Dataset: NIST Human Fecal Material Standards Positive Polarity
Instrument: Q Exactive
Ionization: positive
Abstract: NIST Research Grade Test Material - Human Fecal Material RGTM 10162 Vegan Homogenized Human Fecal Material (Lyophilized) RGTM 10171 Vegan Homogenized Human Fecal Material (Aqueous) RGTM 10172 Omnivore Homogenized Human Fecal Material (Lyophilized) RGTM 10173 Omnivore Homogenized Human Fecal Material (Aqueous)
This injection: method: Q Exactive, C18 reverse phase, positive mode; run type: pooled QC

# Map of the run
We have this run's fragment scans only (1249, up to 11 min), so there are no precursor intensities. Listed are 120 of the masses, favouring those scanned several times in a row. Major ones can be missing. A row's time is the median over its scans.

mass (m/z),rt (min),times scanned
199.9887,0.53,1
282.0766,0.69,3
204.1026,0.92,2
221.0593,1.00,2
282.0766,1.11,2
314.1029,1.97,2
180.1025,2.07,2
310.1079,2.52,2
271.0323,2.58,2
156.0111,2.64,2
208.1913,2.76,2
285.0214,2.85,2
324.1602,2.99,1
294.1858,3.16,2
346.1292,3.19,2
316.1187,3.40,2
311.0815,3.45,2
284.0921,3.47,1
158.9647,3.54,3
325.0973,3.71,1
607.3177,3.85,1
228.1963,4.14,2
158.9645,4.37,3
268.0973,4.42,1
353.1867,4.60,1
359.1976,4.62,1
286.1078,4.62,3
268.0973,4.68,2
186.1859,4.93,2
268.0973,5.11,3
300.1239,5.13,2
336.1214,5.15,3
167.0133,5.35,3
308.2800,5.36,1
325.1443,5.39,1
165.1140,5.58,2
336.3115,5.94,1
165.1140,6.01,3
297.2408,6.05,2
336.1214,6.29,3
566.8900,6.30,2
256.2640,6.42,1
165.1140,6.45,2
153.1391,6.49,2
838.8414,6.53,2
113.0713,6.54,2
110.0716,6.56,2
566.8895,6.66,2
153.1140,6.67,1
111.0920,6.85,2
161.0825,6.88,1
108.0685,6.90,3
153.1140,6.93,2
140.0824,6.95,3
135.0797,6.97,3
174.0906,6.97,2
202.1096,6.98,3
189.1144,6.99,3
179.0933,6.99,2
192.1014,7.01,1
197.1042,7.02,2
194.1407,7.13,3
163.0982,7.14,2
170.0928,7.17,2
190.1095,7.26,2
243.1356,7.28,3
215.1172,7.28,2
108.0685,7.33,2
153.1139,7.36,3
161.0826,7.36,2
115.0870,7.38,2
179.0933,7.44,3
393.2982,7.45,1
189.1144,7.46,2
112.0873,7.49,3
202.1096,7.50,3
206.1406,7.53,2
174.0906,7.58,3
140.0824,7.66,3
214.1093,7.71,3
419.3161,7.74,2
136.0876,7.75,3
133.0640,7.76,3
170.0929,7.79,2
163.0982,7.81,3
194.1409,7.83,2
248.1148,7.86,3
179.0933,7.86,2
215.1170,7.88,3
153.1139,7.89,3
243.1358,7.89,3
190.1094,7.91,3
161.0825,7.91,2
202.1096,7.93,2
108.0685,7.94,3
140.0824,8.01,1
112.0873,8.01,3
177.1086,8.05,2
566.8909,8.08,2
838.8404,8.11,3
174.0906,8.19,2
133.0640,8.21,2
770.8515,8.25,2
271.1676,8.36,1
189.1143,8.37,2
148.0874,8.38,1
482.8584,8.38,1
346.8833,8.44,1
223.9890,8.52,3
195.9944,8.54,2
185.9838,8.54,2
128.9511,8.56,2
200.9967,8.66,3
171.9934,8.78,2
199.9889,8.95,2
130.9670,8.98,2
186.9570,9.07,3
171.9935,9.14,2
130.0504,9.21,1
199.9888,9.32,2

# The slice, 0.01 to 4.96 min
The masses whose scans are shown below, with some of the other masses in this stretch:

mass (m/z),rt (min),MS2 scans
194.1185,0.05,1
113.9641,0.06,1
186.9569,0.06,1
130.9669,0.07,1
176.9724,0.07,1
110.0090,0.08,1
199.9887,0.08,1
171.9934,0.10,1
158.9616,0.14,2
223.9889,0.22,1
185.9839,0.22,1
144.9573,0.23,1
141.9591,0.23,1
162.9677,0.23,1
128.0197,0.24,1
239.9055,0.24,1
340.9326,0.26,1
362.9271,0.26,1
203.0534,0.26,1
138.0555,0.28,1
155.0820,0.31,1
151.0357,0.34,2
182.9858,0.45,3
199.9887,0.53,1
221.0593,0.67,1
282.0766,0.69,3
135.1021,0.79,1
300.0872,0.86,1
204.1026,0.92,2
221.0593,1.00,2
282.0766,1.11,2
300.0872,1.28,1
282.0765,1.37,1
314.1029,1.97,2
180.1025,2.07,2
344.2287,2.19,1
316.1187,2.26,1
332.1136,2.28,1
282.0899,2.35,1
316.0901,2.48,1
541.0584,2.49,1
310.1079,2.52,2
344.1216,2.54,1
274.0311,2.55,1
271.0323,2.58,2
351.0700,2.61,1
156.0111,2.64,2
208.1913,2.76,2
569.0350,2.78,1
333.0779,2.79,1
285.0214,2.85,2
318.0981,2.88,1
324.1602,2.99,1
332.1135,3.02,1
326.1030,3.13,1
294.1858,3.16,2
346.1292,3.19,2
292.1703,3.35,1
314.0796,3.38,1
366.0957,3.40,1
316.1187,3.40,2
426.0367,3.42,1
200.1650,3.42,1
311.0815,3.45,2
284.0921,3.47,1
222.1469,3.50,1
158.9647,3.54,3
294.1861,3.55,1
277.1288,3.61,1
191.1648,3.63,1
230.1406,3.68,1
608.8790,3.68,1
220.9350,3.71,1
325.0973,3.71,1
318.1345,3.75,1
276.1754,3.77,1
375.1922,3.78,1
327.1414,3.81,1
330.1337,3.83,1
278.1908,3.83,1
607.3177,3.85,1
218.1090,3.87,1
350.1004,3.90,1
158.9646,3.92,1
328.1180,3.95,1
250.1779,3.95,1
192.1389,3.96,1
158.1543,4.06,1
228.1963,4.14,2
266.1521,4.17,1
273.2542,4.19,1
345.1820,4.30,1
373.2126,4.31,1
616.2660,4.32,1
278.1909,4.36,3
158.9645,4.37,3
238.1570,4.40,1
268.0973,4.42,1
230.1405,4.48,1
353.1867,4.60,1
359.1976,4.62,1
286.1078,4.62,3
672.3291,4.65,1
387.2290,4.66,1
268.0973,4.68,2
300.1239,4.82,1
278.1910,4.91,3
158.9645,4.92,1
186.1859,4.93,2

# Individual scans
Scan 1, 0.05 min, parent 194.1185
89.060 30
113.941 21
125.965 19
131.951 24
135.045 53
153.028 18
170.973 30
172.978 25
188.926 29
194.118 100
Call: Tentative composition C11H16NO2+. Much of the strong signal is not assigned to this ion.

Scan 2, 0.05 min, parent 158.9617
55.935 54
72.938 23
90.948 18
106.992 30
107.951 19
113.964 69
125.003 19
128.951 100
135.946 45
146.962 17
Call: Reads as salt cluster ion.

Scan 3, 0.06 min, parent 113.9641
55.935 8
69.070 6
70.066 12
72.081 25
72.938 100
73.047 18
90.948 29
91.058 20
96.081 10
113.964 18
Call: Likely iron adduct ion: FeC2H4NO+.

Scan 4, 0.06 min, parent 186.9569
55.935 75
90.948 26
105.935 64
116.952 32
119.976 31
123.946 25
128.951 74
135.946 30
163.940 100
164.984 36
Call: Reads as inorganic or metal-containing ion.

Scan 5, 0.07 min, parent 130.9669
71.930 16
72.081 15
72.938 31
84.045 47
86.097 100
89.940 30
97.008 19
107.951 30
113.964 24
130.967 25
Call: Likely iron adduct ion: FeC2H5NO2+.

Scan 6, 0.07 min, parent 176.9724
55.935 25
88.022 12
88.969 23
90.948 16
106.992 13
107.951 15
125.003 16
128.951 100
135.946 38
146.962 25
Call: Reads as inorganic or metal-containing ion.

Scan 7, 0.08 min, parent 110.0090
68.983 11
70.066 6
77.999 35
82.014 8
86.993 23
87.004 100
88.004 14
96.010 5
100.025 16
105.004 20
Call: Likely magnesium adduct ion: MgC3H4NO2+.

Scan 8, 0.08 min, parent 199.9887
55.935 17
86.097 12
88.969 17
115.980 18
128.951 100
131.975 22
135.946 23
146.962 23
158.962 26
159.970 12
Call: Reads as inorganic or metal-containing ion.

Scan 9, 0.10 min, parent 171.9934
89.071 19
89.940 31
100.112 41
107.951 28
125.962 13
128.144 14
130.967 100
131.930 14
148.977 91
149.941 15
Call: Reads as inorganic or metal-containing ion.

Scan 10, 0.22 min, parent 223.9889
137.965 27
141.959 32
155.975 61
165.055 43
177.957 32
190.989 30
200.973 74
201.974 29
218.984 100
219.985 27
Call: Reads as inorganic or metal-containing ion.

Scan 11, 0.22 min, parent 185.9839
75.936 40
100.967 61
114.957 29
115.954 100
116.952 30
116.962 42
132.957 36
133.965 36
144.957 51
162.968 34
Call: Reads as inorganic or metal-containing ion.

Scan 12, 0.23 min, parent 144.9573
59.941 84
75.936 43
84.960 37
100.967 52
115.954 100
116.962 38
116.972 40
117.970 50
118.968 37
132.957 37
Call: Reads as inorganic or metal-containing ion.

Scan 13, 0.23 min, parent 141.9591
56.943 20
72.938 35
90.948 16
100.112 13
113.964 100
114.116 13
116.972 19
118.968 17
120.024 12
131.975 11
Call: Reads as inorganic or metal-containing ion.

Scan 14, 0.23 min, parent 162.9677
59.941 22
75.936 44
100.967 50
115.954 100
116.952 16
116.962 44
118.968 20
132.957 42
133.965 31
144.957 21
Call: Reads as inorganic or metal-containing ion.

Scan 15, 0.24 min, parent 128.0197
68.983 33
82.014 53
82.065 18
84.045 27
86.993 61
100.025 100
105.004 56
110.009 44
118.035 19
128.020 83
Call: Likely magnesium adduct ion: MgC3H6NO3+.

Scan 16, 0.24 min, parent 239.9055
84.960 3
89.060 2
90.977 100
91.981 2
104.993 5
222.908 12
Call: Reads as inorganic or metal-containing ion.

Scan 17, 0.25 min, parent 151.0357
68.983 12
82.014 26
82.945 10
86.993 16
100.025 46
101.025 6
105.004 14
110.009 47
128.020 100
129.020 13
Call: Likely magnesium adduct ion: MgC5H7N2O2+.

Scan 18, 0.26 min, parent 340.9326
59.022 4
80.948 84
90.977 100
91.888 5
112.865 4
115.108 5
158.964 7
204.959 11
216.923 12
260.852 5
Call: Reads as inorganic or metal-containing ion.

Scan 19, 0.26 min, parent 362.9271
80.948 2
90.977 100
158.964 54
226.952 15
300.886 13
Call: Reads as salt cluster ion.

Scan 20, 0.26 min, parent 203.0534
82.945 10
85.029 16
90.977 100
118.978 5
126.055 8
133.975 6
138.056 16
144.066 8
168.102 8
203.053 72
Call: Tentative composition C6H12NaO6+. A better scan would help confirm this. Much of the strong signal is not assigned to this ion.

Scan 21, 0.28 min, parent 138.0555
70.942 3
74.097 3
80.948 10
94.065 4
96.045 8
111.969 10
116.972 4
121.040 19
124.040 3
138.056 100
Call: Tentative composition C7H8NO2+.

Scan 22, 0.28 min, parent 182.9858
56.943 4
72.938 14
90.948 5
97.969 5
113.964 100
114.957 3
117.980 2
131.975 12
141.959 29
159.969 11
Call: Reads as inorganic or metal-containing ion.

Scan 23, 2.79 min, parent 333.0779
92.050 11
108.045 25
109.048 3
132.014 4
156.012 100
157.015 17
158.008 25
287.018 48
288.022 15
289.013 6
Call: Low-mass fragments fit 108.045 C6H6NO+, 92.050 C6H6N+.

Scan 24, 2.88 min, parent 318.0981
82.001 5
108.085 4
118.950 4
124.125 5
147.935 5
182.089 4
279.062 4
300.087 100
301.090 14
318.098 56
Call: Tentative composition C16H16NO6+.
Peaks: 318.098 C16H16NO6+ (precursor); 300.087 C16H14NO5+ (H2O lost)

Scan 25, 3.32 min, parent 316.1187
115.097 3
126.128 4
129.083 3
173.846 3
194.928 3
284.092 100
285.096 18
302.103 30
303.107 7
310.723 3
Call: Precursor loses CH4O to 284.092. Tentative formulas, best first: C17H18NO5+ 0.87. If right, neutral C17H17NO5, [M+H]+. If C17H18NO5+: fragment formulas: 302.103 C16H16NO5+, 284.092 C16H14NO4+.

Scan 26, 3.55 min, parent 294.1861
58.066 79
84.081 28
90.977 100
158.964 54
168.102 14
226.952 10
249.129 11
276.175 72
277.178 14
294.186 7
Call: Ion C20H24NO+, likely [M+H]+ of C20H23NO; structure open. Much of the strong signal is not assigned to this ion.

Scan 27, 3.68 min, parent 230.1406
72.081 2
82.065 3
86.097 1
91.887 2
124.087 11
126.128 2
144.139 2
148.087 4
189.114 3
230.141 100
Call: Ion formula C12H16N5+; adduct and structure open. Class: Diazines.
Peaks: 230.141 C12H16N5+ (precursor); 189.114 C10H13N4+ (C2H3N lost); 148.087 C8H10N3+ (C4H6N2 lost); 124.087 C6H10N3+ (C6H6N2 lost); 86.097 C5H12N+ (C7H4N4 lost); 82.065 C5H8N+ (C7H8N4 lost); 72.081 C4H10N+ (C8H6N4 lost)

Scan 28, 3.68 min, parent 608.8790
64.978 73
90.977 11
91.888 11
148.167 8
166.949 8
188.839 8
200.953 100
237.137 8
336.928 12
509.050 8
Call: Reads as inorganic or metal-containing ion.

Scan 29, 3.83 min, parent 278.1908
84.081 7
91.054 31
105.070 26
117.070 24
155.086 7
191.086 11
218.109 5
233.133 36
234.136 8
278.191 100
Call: Level 2: Amitriptyline | C20H23N | [M+H]+ | CN(C)CCC=C1c2ccccc2CCc2ccccc21. Class: Dibenzocycloheptenes.
Peaks: 278.191 C20H24N+ (precursor); 233.133 C18H17+ (C2H7N lost); 218.109 C17H14+•; 191.086 C15H11+ (C5H13N lost); 155.086 C12H11+ (C8H13N lost); 117.070 C9H9+ (C11H15N lost); 105.070 C8H9+ (C12H15N lost); 91.054 C7H7+ benzyl/tropylium; 84.081 C5H10N+ (C15H14 lost)

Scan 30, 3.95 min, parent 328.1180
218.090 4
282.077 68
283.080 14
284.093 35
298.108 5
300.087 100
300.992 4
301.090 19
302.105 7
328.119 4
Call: Ion C18H18NO5+, likely [M+H]+ of C18H17NO5; structure open.
Peaks: 328.119 C18H18NO5+ (precursor); 300.087 C16H14NO5+ (C2H4 lost); 298.108 C17H16NO4+ (CH2O lost); 284.093 C16H14NO4+ (C2H4O lost); 282.077 C16H12NO4+ (C2H6O lost)

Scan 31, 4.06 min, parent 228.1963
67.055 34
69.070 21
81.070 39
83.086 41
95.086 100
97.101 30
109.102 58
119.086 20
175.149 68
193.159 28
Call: Ion formula C13H26NO2+; adduct and structure open. Class: Fatty Acyls.
Peaks: 193.159 C13H21O+ (H2O + NH3 lost); 175.149 C13H19+ (2 H2O + NH3 lost); 119.086 C9H11+; 109.102 C8H13+ (C5H13NO2 lost); 97.101 C7H13+ (C6H13NO2 lost); 95.086 C7H11+ (C6H15NO2 lost); 83.086 C6H11+ (C7H15NO2 lost); 81.070 C6H9+ (C7H17NO2 lost); 69.070 C5H9+ (C8H17NO2 lost); 67.055 C5H7+ (C8H19NO2 lost)

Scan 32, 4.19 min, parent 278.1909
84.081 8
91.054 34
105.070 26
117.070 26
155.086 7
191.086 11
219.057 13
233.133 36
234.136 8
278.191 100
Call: Ion formula C20H24N+; adduct and structure open. Class: Dibenzocycloheptenes.
Peaks: 278.191 C20H24N+ (precursor); 233.133 C18H17+ (C2H7N lost); 191.086 C15H11+ (C5H13N lost); 155.086 C12H11+ (C8H13N lost); 117.070 C9H9+ (C11H15N lost); 105.070 C8H9+ (C12H15N lost); 91.054 C7H7+ (C13H17N lost); 84.081 C5H10N+ (C15H14 lost)

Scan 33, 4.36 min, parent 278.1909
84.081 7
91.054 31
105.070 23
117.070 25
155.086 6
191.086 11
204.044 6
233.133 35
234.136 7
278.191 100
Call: Ion formula C20H24N+; adduct and structure open. Class: Dibenzocycloheptenes.
Peaks: 278.191 C20H24N+ (precursor); 233.133 C18H17+ (C2H7N lost); 191.086 C15H11+ (C5H13N lost); 155.086 C12H11+ (C8H13N lost); 117.070 C9H9+ (C11H15N lost); 105.070 C8H9+ (C12H15N lost); 91.054 C7H7+ (C13H17N lost); 84.081 C5H10N+ (C15H14 lost)

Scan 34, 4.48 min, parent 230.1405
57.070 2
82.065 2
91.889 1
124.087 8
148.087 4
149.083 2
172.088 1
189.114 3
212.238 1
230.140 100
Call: Ion formula C12H16N5+; adduct and structure open. Class: Diazines.
Peaks: 230.140 C12H16N5+ (precursor); 189.114 C10H13N4+ (C2H3N lost); 172.088 C10H10N3+ (C2H6N2 lost); 149.083 C7H9N4+ (C5H7N lost); 148.087 C8H10N3+ (C4H6N2 lost); 124.087 C6H10N3+ (C6H6N2 lost); 82.065 C5H8N+ (C7H8N4 lost); 57.070 C4H9+ (C8H7N5 lost)

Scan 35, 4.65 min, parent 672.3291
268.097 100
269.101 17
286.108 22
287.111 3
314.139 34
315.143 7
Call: Tentative formulas, best first: C38H46N3O8+ 0.12.

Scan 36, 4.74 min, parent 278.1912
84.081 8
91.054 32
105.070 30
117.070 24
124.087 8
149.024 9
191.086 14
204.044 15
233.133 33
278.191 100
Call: Ion formula C20H24N+; adduct and structure open. Class: Dibenzocycloheptenes.
Peaks: 278.191 C20H24N+ (precursor); 233.133 C18H17+ (C2H7N lost); 191.086 C15H11+ (C5H13N lost); 117.070 C9H9+ (C11H15N lost); 105.070 C8H9+ (C12H15N lost); 91.054 C7H7+ (C13H17N lost); 84.081 C5H10N+ (C15H14 lost)

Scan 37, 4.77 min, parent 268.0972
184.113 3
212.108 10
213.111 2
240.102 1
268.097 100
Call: Ion formula C16H14NO3+; adduct and structure open. Class: Coumarins and derivatives.
Peaks: 268.097 C16H14NO3+ (precursor); 240.102 C15H14NO2+ (CO lost); 212.108 C14H14NO+ (C2O2 lost); 184.113 C13H14N+ (C3O3 lost)

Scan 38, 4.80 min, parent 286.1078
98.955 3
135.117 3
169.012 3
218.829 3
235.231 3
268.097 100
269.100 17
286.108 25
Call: Ion C16H16NO4+, likely [M+H]+ of C16H15NO4; structure open.
Peaks: 286.108 C16H16NO4+ (precursor); 268.097 C16H14NO3+ (H2O lost)
Possible structures for C16H15NO4 [M+H]+ (probability): 0.49 Coumarin 343, O=C(O)c1cc2cc3c4c(c2oc1=O)CCCN4CCC3; 0.51 other

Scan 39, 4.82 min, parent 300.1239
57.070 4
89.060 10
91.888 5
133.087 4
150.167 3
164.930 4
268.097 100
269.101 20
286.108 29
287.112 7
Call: Ion C17H18NO4+, likely [M+H]+ of C17H17NO4; structure open.
Peaks: 286.108 C16H16NO4+ (CH2 lost); 268.097 C16H14NO3+ (CH4O lost)
Possible structures for C17H17NO4 [M+H]+ (probability): 0.20 COC(=O)c1cc2cc3c4c(c2oc1=O)CCCN4CCC3 (in silico); 0.80 other

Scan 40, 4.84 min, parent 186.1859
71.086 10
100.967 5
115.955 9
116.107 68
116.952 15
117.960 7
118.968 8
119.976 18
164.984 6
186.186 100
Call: Ion C11H24NO+, likely [M+H]+ of C11H23NO; structure open.
Peaks: 186.186 C11H24NO+ (precursor); 116.107 C6H14NO+ (C5H10 lost); 71.086 C5H11+ (C6H13NO lost)

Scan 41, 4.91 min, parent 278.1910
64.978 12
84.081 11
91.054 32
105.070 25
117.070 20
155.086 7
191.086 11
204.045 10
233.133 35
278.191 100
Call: Ion formula C20H24N+; adduct and structure open. Class: Dibenzocycloheptenes.
Peaks: 278.191 C20H24N+ (precursor); 233.133 C18H17+ (C2H7N lost); 191.086 C15H11+ (C5H13N lost); 155.086 C12H11+ (C8H13N lost); 117.070 C9H9+ (C11H15N lost); 105.070 C8H9+ (C12H15N lost); 91.054 C7H7+ (C13H17N lost); 84.081 C5H10N+ (C15H14 lost)

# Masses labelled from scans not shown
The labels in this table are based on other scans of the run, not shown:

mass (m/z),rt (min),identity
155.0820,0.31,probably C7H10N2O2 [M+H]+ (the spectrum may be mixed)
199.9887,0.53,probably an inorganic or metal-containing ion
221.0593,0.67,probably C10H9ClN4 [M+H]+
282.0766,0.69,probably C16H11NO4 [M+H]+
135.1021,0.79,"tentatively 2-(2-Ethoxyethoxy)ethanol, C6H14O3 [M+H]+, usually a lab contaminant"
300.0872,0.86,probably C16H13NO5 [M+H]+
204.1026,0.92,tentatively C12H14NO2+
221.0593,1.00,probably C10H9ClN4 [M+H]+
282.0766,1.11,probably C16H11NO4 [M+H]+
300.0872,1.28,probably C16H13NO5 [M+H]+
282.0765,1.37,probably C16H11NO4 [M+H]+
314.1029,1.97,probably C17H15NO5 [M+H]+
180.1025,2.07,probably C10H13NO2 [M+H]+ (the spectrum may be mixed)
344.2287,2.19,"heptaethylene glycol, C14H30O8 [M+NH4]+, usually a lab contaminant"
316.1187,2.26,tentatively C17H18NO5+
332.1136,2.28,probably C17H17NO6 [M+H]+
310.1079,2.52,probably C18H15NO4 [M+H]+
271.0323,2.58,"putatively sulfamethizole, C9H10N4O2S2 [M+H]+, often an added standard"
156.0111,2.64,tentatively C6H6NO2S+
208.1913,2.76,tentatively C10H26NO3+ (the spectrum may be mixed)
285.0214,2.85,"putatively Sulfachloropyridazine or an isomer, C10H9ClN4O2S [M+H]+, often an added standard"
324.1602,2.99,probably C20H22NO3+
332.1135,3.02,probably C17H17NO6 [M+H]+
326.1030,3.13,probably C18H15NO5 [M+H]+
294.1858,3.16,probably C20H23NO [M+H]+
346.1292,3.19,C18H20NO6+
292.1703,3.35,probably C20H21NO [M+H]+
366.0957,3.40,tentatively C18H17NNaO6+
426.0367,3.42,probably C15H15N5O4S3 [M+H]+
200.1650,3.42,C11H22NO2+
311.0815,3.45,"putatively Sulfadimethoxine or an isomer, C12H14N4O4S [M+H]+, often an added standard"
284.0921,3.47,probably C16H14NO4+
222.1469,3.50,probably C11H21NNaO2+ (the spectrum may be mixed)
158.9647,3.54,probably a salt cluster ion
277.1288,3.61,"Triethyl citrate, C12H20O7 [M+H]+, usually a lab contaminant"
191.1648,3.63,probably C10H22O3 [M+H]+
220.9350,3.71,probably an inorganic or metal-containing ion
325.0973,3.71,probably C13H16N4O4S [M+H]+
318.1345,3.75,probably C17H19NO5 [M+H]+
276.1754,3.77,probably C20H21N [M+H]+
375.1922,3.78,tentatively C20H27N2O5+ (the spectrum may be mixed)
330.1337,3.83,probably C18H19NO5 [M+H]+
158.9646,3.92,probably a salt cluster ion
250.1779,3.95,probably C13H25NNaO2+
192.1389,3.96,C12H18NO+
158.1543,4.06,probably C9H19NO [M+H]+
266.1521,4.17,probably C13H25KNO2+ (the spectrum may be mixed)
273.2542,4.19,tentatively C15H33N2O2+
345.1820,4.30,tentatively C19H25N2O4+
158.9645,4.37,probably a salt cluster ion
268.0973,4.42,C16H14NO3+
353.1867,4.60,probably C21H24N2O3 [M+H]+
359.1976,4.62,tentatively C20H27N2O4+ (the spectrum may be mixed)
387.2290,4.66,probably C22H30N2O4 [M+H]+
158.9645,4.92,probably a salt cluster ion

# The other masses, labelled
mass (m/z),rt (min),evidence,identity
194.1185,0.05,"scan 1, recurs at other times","tentatively C11H16NO2+ (the spectrum may be mixed) (perhaps background, or a peak's tail)"
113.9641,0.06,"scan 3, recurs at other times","probably an iron adduct ion (perhaps background, or a peak's tail)"
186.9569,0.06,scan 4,probably an inorganic or metal-containing ion
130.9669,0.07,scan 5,probably an iron adduct ion
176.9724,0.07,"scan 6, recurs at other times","probably an inorganic or metal-containing ion (perhaps background, or a peak's tail)"
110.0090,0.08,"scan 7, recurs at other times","probably a magnesium adduct ion (perhaps background, or a peak's tail)"
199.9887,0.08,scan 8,probably an inorganic or metal-containing ion
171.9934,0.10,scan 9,probably an inorganic or metal-containing ion
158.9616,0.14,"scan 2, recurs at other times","probably a salt cluster ion (perhaps background, or a peak's tail)"
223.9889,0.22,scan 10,probably an inorganic or metal-containing ion
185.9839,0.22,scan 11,probably an inorganic or metal-containing ion
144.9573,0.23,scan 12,probably an inorganic or metal-containing ion
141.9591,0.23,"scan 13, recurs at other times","probably an inorganic or metal-containing ion (perhaps background, or a peak's tail)"
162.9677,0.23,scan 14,probably an inorganic or metal-containing ion
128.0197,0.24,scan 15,probably a magnesium adduct ion
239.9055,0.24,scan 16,probably an inorganic or metal-containing ion
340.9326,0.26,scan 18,probably an inorganic or metal-containing ion
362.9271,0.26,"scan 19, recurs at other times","probably a salt cluster ion (perhaps background, or a peak's tail)"
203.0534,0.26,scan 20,tentatively C6H12NaO6+ (the spectrum may be mixed)
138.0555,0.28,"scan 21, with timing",probably [M+H-NH3]+ of the molecule that gives 155.0820 (C7H10N2O2)
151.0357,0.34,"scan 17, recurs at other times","probably a magnesium adduct ion (perhaps background, or a peak's tail)"
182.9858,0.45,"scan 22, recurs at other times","probably an inorganic or metal-containing ion (perhaps background, or a peak's tail)"
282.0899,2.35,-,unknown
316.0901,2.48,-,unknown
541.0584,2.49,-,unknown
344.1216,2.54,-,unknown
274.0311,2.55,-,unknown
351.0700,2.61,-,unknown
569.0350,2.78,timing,"probably [2M+H]+ of the molecule that gives 285.0214 (putatively Sulfachloropyridazine or an isomer), often an added standard"
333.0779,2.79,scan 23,unknown
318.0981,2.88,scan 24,tentatively C16H16NO6+
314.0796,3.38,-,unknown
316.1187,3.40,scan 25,unknown
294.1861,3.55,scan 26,probably C20H23NO [M+H]+ (the spectrum may be mixed)
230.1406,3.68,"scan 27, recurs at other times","C12H16N5+ (perhaps background, or a peak's tail)"
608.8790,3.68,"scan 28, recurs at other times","probably an inorganic or metal-containing ion (perhaps background, or a peak's tail)"
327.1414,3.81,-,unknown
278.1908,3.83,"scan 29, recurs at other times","putatively Amitriptyline, C20H23N [M+H]+ (perhaps background, or a peak's tail)"
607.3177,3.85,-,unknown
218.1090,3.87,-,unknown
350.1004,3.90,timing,probably [M+Na]+ of the molecule that gives 328.1180 (C18H17NO5)
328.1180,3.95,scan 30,probably C18H17NO5 [M+H]+
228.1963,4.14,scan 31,C13H26NO2+
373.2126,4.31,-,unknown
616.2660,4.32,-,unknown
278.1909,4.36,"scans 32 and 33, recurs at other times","C20H24N+ (perhaps background, or a peak's tail)"
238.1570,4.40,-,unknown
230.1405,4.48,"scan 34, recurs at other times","C12H16N5+ (perhaps background, or a peak's tail)"
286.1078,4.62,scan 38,probably C16H15NO4 [M+H]+
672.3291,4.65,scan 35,unknown
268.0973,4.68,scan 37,C16H14NO3+
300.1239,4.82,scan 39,probably C17H17NO4 [M+H]+
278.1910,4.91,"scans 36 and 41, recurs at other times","C20H24N+ (perhaps background, or a peak's tail)"
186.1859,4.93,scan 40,probably C11H23NO [M+H]+

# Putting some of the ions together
- At 0.31 min, 2 masses probably come from one molecule, C7H10N2O2: 155.0820 [M+H]+ and 138.0555 [M+H-NH3]+.
- At 2.85 min, 2 masses probably come from one molecule, putatively Sulfachloropyridazine or an isomer (C10H9ClN4O2S), often an added standard: 285.0214 [M+H]+ and 569.0350 [2M+H]+.
- At 3.95 min, 2 masses probably come from one molecule, C18H17NO5: 328.1180 [M+H]+ and 350.1004 [M+Na]+.